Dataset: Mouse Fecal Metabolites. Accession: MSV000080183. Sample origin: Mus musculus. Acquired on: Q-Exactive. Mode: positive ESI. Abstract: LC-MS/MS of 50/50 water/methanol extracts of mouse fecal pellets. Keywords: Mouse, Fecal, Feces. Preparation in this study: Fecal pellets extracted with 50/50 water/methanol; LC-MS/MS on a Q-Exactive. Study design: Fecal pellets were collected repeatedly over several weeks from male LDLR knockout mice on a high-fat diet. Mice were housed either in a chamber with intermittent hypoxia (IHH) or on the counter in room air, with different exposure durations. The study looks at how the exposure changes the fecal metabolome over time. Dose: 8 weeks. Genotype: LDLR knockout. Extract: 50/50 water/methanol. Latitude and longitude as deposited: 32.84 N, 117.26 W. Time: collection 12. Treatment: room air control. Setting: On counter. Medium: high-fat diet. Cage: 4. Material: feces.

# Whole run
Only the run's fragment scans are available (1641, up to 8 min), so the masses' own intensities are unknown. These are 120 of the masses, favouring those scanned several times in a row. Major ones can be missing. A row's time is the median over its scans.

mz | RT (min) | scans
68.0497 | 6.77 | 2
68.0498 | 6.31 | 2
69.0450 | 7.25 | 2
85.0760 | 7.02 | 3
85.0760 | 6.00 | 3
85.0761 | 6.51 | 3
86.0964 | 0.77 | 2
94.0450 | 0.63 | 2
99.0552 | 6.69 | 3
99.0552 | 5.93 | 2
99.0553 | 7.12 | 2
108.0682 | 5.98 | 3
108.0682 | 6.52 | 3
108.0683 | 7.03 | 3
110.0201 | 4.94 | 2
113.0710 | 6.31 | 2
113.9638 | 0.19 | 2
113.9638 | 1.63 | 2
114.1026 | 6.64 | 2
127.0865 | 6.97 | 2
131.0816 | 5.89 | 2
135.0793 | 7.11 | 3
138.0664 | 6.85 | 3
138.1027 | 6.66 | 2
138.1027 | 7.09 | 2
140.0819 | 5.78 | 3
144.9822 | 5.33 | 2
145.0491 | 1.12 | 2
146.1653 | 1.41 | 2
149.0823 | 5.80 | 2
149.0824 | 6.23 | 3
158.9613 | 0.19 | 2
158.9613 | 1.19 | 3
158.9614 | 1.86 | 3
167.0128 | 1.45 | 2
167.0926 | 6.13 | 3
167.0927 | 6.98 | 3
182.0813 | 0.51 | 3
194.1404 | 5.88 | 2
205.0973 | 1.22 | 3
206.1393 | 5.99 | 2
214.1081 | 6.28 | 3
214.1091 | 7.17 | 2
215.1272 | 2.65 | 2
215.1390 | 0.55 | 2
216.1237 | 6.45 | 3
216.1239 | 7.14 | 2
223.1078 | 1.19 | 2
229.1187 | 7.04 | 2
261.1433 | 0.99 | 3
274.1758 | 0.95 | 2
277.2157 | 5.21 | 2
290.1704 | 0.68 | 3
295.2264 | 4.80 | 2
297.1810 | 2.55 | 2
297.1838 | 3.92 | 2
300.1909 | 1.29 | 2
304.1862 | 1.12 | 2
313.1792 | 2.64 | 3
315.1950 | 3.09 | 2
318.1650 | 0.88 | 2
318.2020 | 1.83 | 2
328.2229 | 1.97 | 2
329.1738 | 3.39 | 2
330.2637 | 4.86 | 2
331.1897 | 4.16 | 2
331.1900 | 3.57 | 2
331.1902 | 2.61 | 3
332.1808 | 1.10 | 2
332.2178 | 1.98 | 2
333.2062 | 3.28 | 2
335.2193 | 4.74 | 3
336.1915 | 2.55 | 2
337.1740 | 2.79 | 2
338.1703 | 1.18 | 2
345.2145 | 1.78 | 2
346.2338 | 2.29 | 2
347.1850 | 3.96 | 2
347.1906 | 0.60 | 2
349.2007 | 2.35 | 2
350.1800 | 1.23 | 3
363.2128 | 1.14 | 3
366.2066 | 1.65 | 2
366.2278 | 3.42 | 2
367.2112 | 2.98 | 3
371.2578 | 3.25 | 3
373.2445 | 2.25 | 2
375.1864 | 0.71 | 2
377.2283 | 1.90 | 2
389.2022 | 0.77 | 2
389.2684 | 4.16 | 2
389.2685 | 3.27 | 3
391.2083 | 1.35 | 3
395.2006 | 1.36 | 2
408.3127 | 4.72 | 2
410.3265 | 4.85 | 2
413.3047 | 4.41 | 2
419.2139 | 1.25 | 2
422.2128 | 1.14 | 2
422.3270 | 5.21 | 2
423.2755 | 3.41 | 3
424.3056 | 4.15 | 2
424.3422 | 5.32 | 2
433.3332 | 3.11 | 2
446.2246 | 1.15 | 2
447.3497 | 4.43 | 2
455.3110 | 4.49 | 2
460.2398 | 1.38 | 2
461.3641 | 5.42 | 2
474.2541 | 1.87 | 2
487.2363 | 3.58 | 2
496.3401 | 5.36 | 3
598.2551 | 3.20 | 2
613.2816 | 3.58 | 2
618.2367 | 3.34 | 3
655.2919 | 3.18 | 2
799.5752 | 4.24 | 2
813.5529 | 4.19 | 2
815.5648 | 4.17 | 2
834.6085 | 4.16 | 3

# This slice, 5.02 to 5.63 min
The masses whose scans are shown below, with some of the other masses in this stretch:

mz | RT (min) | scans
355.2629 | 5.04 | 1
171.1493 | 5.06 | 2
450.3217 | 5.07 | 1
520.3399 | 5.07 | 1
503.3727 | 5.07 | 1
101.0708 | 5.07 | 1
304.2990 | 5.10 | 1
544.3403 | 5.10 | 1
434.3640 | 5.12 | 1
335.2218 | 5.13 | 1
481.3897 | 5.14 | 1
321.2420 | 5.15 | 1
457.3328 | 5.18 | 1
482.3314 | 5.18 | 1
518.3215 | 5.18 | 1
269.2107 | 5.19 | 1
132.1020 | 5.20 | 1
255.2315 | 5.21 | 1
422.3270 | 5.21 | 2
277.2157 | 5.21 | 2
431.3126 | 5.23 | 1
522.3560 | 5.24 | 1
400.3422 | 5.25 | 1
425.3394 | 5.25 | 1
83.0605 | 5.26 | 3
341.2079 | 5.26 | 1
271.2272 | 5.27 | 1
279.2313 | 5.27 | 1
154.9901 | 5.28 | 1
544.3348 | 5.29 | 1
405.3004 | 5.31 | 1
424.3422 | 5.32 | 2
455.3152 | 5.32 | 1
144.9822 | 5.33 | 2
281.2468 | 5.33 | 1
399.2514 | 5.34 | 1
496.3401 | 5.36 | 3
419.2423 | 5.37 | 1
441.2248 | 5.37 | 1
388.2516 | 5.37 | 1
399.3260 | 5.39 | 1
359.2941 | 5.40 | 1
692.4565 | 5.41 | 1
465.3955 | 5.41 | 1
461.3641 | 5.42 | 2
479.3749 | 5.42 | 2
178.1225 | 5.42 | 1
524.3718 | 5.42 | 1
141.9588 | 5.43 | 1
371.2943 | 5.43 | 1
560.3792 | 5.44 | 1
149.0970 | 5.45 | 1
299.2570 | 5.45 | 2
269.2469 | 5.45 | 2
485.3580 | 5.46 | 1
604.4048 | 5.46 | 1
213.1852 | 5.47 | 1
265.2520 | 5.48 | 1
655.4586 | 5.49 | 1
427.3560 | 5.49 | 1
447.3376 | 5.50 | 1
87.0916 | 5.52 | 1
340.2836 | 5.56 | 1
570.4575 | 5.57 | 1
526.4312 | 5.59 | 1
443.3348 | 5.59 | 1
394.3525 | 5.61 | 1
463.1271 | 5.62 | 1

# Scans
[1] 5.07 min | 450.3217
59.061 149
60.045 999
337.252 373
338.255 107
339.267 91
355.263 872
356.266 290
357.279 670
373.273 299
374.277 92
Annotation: Tentative composition C26H44NO5+. Class: Steroids and steroid derivatives.
Annotated peaks:
- 337.252: C24H33O+
- 339.267: C24H35O+
- 355.263: C24H35O2+
- 357.279: C24H37O2+ loss of C2H7NO3
- 373.273: C24H37O3+ loss of C2H7NO2

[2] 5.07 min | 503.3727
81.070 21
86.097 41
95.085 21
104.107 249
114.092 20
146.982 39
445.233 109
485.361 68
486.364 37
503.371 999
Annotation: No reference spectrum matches. Formula: undetermined. Precursor loses H2O to 485.361. By mass alone: 104.107 C5H14NO+, 95.085 C7H11+, 86.097 C5H12N+, 81.070 C6H9+.

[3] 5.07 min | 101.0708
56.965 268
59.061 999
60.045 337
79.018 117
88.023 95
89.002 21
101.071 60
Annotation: Tentative composition C4H9N2O+.
Annotated peaks:
- 59.061: C2H7N2+ loss of C2H2O
- 60.045: C2H6NO+ loss of C2H3N
- 101.071: C4H9N2O+ (precursor)

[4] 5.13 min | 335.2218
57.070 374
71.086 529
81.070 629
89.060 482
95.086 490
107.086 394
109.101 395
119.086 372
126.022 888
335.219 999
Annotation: Tentative composition C20H31O4+. Another ion of the same compound would help confirm this.
Annotated peaks:
- 57.070: C4H9+
- 71.086: C5H11+
- 81.070: C6H9+
- 95.086: C7H11+
- 107.086: C8H11+
- 109.101: C8H13+
- 119.086: C9H11+
- 335.219: C20H31O4+ (precursor)

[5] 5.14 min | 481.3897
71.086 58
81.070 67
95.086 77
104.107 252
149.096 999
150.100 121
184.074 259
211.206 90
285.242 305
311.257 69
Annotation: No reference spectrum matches. Formula: undetermined. By mass alone: 104.107 C5H14NO+, 95.086 C7H11+, 81.070 C6H9+, 71.086 C5H11+.

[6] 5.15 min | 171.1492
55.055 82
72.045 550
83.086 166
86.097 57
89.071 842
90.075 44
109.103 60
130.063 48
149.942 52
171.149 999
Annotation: Likely formula C9H18N2O ([M+H]+, ion C9H19N2O+).
Annotated peaks:
- 55.055: C4H7+
- 72.045: C3H6NO+ loss of C6H13N
- 83.086: C6H11+ loss of C3H8N2O
- 86.097: C5H12N+ loss of C4H7NO
- 89.071: C3H9N2O+ loss of C6H10
- 171.149: C9H19N2O+ (precursor)
Possible structures for C9H18N2O [M+H]+ (probability):
- 3-Cyclohexyl-1,1-dimethylurea, CN(C)C(=O)NC1CCCCC1 (27%)
- other (73%)

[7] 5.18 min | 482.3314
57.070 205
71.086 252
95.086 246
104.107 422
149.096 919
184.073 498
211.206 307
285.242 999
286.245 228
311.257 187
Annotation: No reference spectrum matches. Tentative formulas, best first: C27H48NO4S+ 0.29. By mass alone: 104.107 C5H14NO+, 95.086 C7H11+, 71.086 C5H11+, 57.070 C4H9+.

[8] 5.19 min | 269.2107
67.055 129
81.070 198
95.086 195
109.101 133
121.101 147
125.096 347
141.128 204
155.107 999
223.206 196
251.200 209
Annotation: Tentatively the lipid FA 16:2;O (C16H28O3, [M+H]+).
Annotated peaks:
- 67.055: C5H7+
- 81.070: C6H9+
- 95.086: C7H11+
- 109.101: C8H13+
- 121.101: C9H13+
- 125.096: C8H13O+
- 141.128: C9H17O+
- 155.107: C9H15O2+
- 223.206: C15H27O+ loss of CH2O2
- 251.200: C16H27O2+ loss of H2O

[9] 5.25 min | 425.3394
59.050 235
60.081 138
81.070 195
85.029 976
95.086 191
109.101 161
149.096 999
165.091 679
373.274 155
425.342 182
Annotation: Tentatively alpha-Tocotrienol, CC(C)=CCCC(C)=CCCC(C)=CCCC1(C)CCc2c(C)c(O)c(C)c(C)c2O1 or a related isomer (C29H44O2, [M+H]+). Class: Prenol lipids.
Annotated peaks:
- 59.050: C3H7O+
- 81.070: C6H9+
- 85.029: C4H5O2+
- 95.086: C7H11+
- 109.101: C8H13+
- 149.096: C10H13O+
- 165.091: C10H13O2+
- 425.342: C29H45O2+ (precursor)
Possible structures for C29H44O2 [M+H]+ (probability):
- alpha-Tocotrienol, CC(C)=CCCC(C)=CCCC(C)=CCCC1(C)CCc2c(C)c(O)c(C)c(C)c2O1 (42%)
- C=C(CCC=C(C)CCC=C(C)CCC=C(C)C)CCc1c(C)c(O)c(C)c(C)c1O (6%)
- C=CC(=C(C)CCC=C(C)CCCC(C)C)C1(C)CCc2c(C)c(O)c(C)c(C)c2O1 (4%)
- other (48%)

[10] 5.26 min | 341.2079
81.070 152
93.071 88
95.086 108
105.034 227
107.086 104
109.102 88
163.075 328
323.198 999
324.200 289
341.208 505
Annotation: Likely formula C20H30O3 ([M+Na]+, ion C20H30NaO3+).
Annotated peaks:
- 81.070: C6H9+
- 93.071: C7H9+
- 95.086: C7H11+
- 105.034: C7H5O+
- 107.086: C8H11+
- 109.102: C8H13+
- 163.075: C10H11O2+
- 323.198: C20H28NaO2+ loss of H2O
- 341.208: C20H30NaO3+ (precursor)

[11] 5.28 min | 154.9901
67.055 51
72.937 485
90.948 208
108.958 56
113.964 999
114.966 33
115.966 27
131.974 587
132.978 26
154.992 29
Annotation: Reads as inorganic or metal-containing ion.

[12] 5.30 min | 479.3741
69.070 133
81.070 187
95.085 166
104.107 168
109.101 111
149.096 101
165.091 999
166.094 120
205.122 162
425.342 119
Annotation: Tentatively Cc1c(C)c2c(c(C)c1O)CCC(C)(CCCC(C)CCCC(C)(O)CCC(O)C(C)(C)O)O2 or a related isomer (C29H50O5, [M+H]+). Class: Prenol lipids.
Annotated peaks:
- 69.070: C5H9+
- 81.070: C6H9+
- 95.085: C7H11+
- 109.101: C8H13+
- 149.096: C10H13O+
- 165.091: C10H13O2+
- 205.122: C13H17O2+
- 425.342: C29H45O2+ loss of 3 H2O
Possible structures for C29H50O5 [M+H]+ (probability):
- Cc1c(C)c2c(c(C)c1O)CCC(C)(CCCC(C)CCCC(C)(O)CCC(O)C(C)(C)O)O2 (11%)
- CCC(O)C(O)CCC(C)(O)CCCC(C)CCCC1(C)CCc2c(C)c(O)c(C)c(C)c2O1 (6%)
- Cc1c(C)c2c(c(C)c1O)CCC(C)(CCCC(CO)CCCC(CO)CCCC(C)CO)O2 (4%)
- other (79%)

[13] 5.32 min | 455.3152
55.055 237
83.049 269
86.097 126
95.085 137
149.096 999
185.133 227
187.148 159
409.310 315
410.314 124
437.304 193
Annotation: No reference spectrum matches. Formula: undetermined. Precursor loses H2O to 437.304, CH2O2 to 409.310. By mass alone: 95.085 C7H11+, 86.097 C5H12N+, 55.055 C4H7+.

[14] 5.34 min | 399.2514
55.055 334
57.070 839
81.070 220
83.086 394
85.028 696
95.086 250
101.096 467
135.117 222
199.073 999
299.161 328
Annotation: [M+H]+ of C18H39O7P, probably Tri(butoxyethyl)phosphate, CCCCOCCOP(=O)(OCCOCCCC)OCCOCCCC.
Annotated peaks:
- 55.055: C4H7+
- 57.070: C4H9+ (*CCCC)
- 81.070: C6H9+
- 83.086: C6H11+
- 85.028: C4H5O2+
- 95.086: C7H11+
- 101.096: C6H13O+ (*CCOCCCC)
- 135.117: C10H15+
- 199.073: C6H16O5P+
- 299.161: C12H28O6P+ (*OP(=O)(OCCOCCCC)OCCOCCCC)
Possible structures for C18H39O7P [M+H]+ (probability):
- Tri(butoxyethyl)phosphate, CCCCOCCOP(=O)(OCCOCCCC)OCCOCCCC (85%)
- other (15%)

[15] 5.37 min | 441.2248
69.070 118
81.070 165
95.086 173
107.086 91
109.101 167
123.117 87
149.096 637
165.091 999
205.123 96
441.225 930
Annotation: Composition C24H34NaO6+; not identified further. Class: Prenol lipids. Another ion of the same compound would help confirm this.
Annotated peaks:
- 69.070: C5H9+
- 81.070: C6H9+
- 95.086: C7H11+
- 107.086: C8H11+
- 109.101: C8H13+
- 123.117: C9H15+
- 149.096: C10H13O+
- 165.091: C10H13O2+
- 205.123: C13H17O2+
- 441.225: C24H34NaO6+ (precursor)

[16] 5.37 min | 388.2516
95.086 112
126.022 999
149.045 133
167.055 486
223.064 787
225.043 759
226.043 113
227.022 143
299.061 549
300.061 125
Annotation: Probably FA 18:2 amide of taurine, C20H37NO4S, as [M+H]+. Much of the strong signal is not assigned to this ion.

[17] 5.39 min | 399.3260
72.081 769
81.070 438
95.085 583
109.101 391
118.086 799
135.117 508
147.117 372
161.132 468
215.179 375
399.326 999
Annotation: Composition C27H43O2+; not identified further. Class: Steroids and steroid derivatives.
Annotated peaks:
- 81.070: C6H9+
- 95.085: C7H11+
- 109.101: C8H13+
- 135.117: C10H15+
- 147.117: C11H15+
- 161.132: C12H17+
- 215.179: C16H23+
- 399.326: C27H43O2+ (precursor)
Possible structures (probability):
- 3-hydroxy-5-cholestenoic acid, CC(CCCC(C)C1CCC2C3CC=C4CC(O)CCC4(C)C3CCC12C)C(=O)O as [M+H-H2O]+ (11%)
- 3beta,7beta-Dihydroxy-5beta-cholestan-26-oic acid, CC(CCCC(C)C1CCC2C3C(O)CC4CC(O)CCC4(C)C3CCC12C)C(=O)O as [M+H-2H2O]+ (8%)
- CC(CCC(O)C(C)C(=O)O)C1CCC2C3CCC4CC(O)CCC4(C)C3CCC12C as [M+H-2H2O]+ (3%)
- other (78%)

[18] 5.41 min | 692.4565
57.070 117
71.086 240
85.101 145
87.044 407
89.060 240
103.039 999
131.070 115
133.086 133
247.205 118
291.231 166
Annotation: Tentatively CCCCCCCCCc1ccc(OCCOCCOCCOCCOCCOCCOCCOCCOCCOCC(=O)O)cc1 or a related isomer (C35H62O12, [M+NH4]+).
Annotated peaks:
- 57.070: C4H9+
- 71.086: C5H11+
- 85.101: C6H13+
- 87.044: C4H7O2+
- 89.060: C4H9O2+
- 103.039: C4H7O3+
- 131.070: C6H11O3+
- 133.086: C6H13O3+
- 247.205: C17H27O+
- 291.231: C19H31O2+
Possible structures for C35H62O12 [M+NH4]+ (probability):
- CCCCCCCCCc1ccc(OCCOCCOCCOCCOCCOCCOCCOCCOCCOCC(=O)O)cc1 (42%)
- CCC(C)CCC(CC)c1ccc(OCCOCCOCCOCCOCCOCCOCCOCCOCCOCC(=O)O)cc1 (6%)
- other (52%)

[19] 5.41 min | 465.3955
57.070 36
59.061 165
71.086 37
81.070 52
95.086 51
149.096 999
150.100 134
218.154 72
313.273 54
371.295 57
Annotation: Tentative composition C29H53O4+. May be an in-source fragment.
Annotated peaks:
- 81.070: C6H9+
- 95.086: C7H11+
- 149.096: C10H13O+
- 313.273: C19H37O3+

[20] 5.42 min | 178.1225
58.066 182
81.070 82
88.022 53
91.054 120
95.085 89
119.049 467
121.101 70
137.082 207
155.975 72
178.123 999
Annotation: Likely formula C11H16NO ([M]+, ion C11H16NO+).
Annotated peaks:
- 58.066: C3H8N+
- 81.070: C6H9+ loss of C5H7NO
- 91.054: C7H7+ loss of C4H9NO
- 95.085: C7H11+ loss of C4H5NO
- 119.049: C8H7O+ loss of C3H9N
- 121.101: C9H13+ loss of C2H3NO
- 178.123: C11H16NO+ (precursor)
Possible structures for C11H16NO [M]+ (probability):
- (2-formylphenyl)methyl-trimethylazanium, C[N+](C)(C)Cc1ccccc1C=O (34%)
- trimethyl(phenacyl)azanium, C[N+](C)(C)CC(=O)c1ccccc1 (18%)
- (3-formylphenyl)methyl-trimethylazanium, C[N+](C)(C)Cc1cccc(C=O)c1 (16%)
- (4-formylphenyl)methyl-trimethylazanium, C[N+](C)(C)Cc1ccc(C=O)cc1 (5%)
- other (27%)

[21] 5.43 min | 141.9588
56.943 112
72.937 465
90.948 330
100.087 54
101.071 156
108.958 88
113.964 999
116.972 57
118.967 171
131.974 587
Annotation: Reads as inorganic or metal-containing ion.

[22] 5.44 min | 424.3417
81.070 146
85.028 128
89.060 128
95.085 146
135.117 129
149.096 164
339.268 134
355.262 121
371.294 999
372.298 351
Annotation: Likely Methyl Deoxycholate, COC(=O)CCC(C)C1CCC2C3CCC4CC(O)CCC4(C)C3CC(O)C12C or a close isomer (C25H42O4, [M+NH4]+). Class: Steroids and steroid derivatives.
Annotated peaks:
- 81.070: C6H9+
- 85.028: C4H5O2+
- 95.085: C7H11+
- 135.117: C10H15+
- 149.096: C10H13O+
- 339.268: C24H35O+
- 371.294: C25H39O2+ loss of 2 H2O + NH3
Possible structures for C25H42O4 [M+NH4]+ (probability):
- Methyl Deoxycholate, COC(=O)CCC(C)C1CCC2C3CCC4CC(O)CCC4(C)C3CC(O)C12C (24%)
- COC(=O)CCC(C)C1CCC2C3C(O)CC4CC(O)CCC4(C)C3CCC12C (6%)
- COC(=O)CCC(C)C1CCC2C3CC(O)C4CC(O)CCC4(C)C3CCC12C (5%)
- other (65%)

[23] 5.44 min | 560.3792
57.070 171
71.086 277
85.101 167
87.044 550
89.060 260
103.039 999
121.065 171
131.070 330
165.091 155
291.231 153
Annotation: Tentatively CCCCCCCCCc1ccc(OCCOCCOCCOCCOCCOCCOCC(=O)O)cc1 or a related isomer (C29H50O9, [M+NH4]+).
Annotated peaks:
- 57.070: C4H9+
- 71.086: C5H11+
- 85.101: C6H13+
- 87.044: C4H7O2+
- 89.060: C4H9O2+
- 103.039: C4H7O3+
- 121.065: C8H9O+
- 131.070: C6H11O3+
- 165.091: C10H13O2+
- 291.231: C19H31O2+
Possible structures for C29H50O9 [M+NH4]+ (probability):
- CCCCCCCCCc1ccc(OCCOCCOCCOCCOCCOCCOCC(=O)O)cc1 (36%)
- CCC(C)CCC(CC)c1ccc(OCCOCCOCCOCCOCCOCCOCC(=O)O)cc1 (8%)
- other (56%)

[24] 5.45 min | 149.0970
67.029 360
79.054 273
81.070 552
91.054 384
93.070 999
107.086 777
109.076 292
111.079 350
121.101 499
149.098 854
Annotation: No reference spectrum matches. Formula: undetermined. Precursor loses CO to 121.101, C2H2O to 107.086. By mass alone: 121.101 C9H13+, 107.086 C8H11+, 93.070 C7H9+, 91.054 C7H7+, 81.070 C6H9+, 79.054 C6H7+.

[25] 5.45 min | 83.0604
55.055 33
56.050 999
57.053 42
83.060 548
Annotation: Likely formula C4H6N2 ([M+H]+, ion C4H7N2+).
Annotated peaks:
- 56.050: C3H6N+ loss of HCN
- 83.060: C4H7N2+ (precursor)
Possible structures for C4H6N2 [M+H]+ (probability):
- Fomepizole, Cc1cn[nH]c1 (29%)
- 4-methylimidazole, Cc1cnc[nH]1 (8%)
- 1-Methylimidazole, Cn1ccnc1 (8%)
- 2-Methylimidazole, Cc1ncc[nH]1 (4%)
- other (51%)

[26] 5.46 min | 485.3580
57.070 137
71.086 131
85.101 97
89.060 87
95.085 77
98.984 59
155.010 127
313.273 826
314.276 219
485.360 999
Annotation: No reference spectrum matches. Formula: undetermined. By mass alone: 95.085 C7H11+, 89.060 C4H9O2+, 85.101 C6H13+, 71.086 C5H11+, 57.070 C4H9+.

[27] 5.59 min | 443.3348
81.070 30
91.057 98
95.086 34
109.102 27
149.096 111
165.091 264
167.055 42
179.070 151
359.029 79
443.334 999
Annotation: Likely formula C23H48O6 ([M+Na]+, ion C23H48NaO6+). Class: Organooxygen compounds. Another ion of the same compound would help confirm this.
Annotated peaks:
- 81.070: C6H9+
- 95.086: C7H11+
- 109.102: C8H13+
- 149.096: C10H13O+
- 165.091: C10H13O2+
- 167.055: C5H11O6+
- 443.334: C23H48NaO6+ (precursor)

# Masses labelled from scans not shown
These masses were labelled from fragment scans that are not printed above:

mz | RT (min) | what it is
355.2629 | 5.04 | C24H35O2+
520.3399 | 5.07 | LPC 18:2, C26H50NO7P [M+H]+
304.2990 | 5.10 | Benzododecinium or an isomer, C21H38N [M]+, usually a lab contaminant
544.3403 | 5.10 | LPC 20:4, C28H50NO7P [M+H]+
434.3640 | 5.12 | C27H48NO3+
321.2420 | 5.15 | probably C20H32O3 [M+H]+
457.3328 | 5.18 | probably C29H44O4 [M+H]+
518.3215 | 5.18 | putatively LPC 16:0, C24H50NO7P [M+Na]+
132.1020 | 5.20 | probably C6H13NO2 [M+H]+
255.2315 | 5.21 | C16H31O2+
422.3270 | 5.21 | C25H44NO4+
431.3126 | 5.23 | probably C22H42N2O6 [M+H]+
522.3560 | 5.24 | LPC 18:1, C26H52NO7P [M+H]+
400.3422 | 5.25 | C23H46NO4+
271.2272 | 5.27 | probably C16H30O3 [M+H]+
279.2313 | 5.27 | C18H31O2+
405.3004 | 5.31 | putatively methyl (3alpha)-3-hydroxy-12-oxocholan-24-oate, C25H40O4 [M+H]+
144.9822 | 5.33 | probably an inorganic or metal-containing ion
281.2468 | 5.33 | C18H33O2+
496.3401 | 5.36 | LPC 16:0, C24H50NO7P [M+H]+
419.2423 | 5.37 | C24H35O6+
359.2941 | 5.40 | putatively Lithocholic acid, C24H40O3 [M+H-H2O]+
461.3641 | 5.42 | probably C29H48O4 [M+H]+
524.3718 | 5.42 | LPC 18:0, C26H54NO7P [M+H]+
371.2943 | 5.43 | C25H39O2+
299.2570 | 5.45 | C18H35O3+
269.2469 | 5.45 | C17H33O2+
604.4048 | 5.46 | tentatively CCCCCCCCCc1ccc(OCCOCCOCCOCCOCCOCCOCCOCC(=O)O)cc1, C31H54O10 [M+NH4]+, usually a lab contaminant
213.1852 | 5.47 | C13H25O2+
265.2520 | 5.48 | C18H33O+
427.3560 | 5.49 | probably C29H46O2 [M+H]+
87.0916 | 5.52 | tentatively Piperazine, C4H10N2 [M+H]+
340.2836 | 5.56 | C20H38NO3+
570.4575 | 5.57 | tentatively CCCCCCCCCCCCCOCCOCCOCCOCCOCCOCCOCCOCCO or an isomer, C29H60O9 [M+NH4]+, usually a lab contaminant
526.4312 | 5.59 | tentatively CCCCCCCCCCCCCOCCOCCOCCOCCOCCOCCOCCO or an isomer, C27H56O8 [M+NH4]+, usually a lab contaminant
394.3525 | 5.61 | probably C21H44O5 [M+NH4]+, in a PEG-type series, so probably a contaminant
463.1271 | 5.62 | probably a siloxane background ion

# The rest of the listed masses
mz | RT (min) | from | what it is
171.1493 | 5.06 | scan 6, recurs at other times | probably C9H18N2O [M+H]+ (perhaps background, or a peak's tail)
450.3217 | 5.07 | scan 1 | tentatively C26H44NO5+
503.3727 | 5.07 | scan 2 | unassigned
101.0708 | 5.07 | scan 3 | tentatively C4H9N2O+
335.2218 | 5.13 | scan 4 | tentatively C20H31O4+
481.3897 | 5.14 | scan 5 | unassigned
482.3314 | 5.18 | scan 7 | unassigned
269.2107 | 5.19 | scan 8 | tentatively FA 16:2;O, C16H28O3 [M+H]+
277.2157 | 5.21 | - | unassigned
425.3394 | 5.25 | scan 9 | tentatively alpha-Tocotrienol or an isomer, C29H44O2 [M+H]+
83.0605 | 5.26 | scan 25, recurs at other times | probably C4H6N2 [M+H]+ (perhaps background, or a peak's tail)
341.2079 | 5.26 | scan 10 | probably C20H30O3 [M+Na]+
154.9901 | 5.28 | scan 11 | probably an inorganic or metal-containing ion
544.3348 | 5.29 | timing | probably [M+Na]+ of the molecule that gives 522.3560 (LPC 18:1)
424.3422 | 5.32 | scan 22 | likely Methyl Deoxycholate or an isomer, C25H42O4 [M+NH4]+
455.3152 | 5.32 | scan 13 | unassigned
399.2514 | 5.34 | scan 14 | likely Tri(butoxyethyl)phosphate, C18H39O7P [M+H]+, usually a lab contaminant
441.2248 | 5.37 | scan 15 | probably C24H34NaO6+
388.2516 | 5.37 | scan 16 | likely FA 18:2 amide of taurine, C20H37NO4S [M+H]+ (the spectrum may be mixed)
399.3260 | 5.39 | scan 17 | C27H43O2+
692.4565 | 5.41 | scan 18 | tentatively CCCCCCCCCc1ccc(OCCOCCOCCOCCOCCOCCOCCOCCOCCOCC(=O)O)cc1 or an isomer, C35H62O12 [M+NH4]+, usually a lab contaminant
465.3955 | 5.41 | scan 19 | tentatively C29H53O4+
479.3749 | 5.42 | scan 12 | tentatively Cc1c(C)c2c(c(C)c1O)CCC(C)(CCCC(C)CCCC(C)(O)CCC(O)C(C)(C)O)O2 or an isomer, C29H50O5 [M+H]+
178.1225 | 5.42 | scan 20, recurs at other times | probably C11H16NO [M]+ (perhaps background, or a peak's tail)
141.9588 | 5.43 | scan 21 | probably an inorganic or metal-containing ion
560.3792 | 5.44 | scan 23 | tentatively CCCCCCCCCc1ccc(OCCOCCOCCOCCOCCOCCOCC(=O)O)cc1 or an isomer, C29H50O9 [M+NH4]+, usually a lab contaminant
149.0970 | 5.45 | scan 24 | unassigned
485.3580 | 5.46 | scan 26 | unassigned
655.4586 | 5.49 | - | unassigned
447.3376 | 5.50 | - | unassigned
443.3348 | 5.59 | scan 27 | probably C23H48O6 [M+Na]+

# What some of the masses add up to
- At 5.24 min, 2 masses probably come from one molecule, LPC 18:1 (C26H52NO7P): 522.3560 [M+H]+ and 544.3348 [M+Na]+.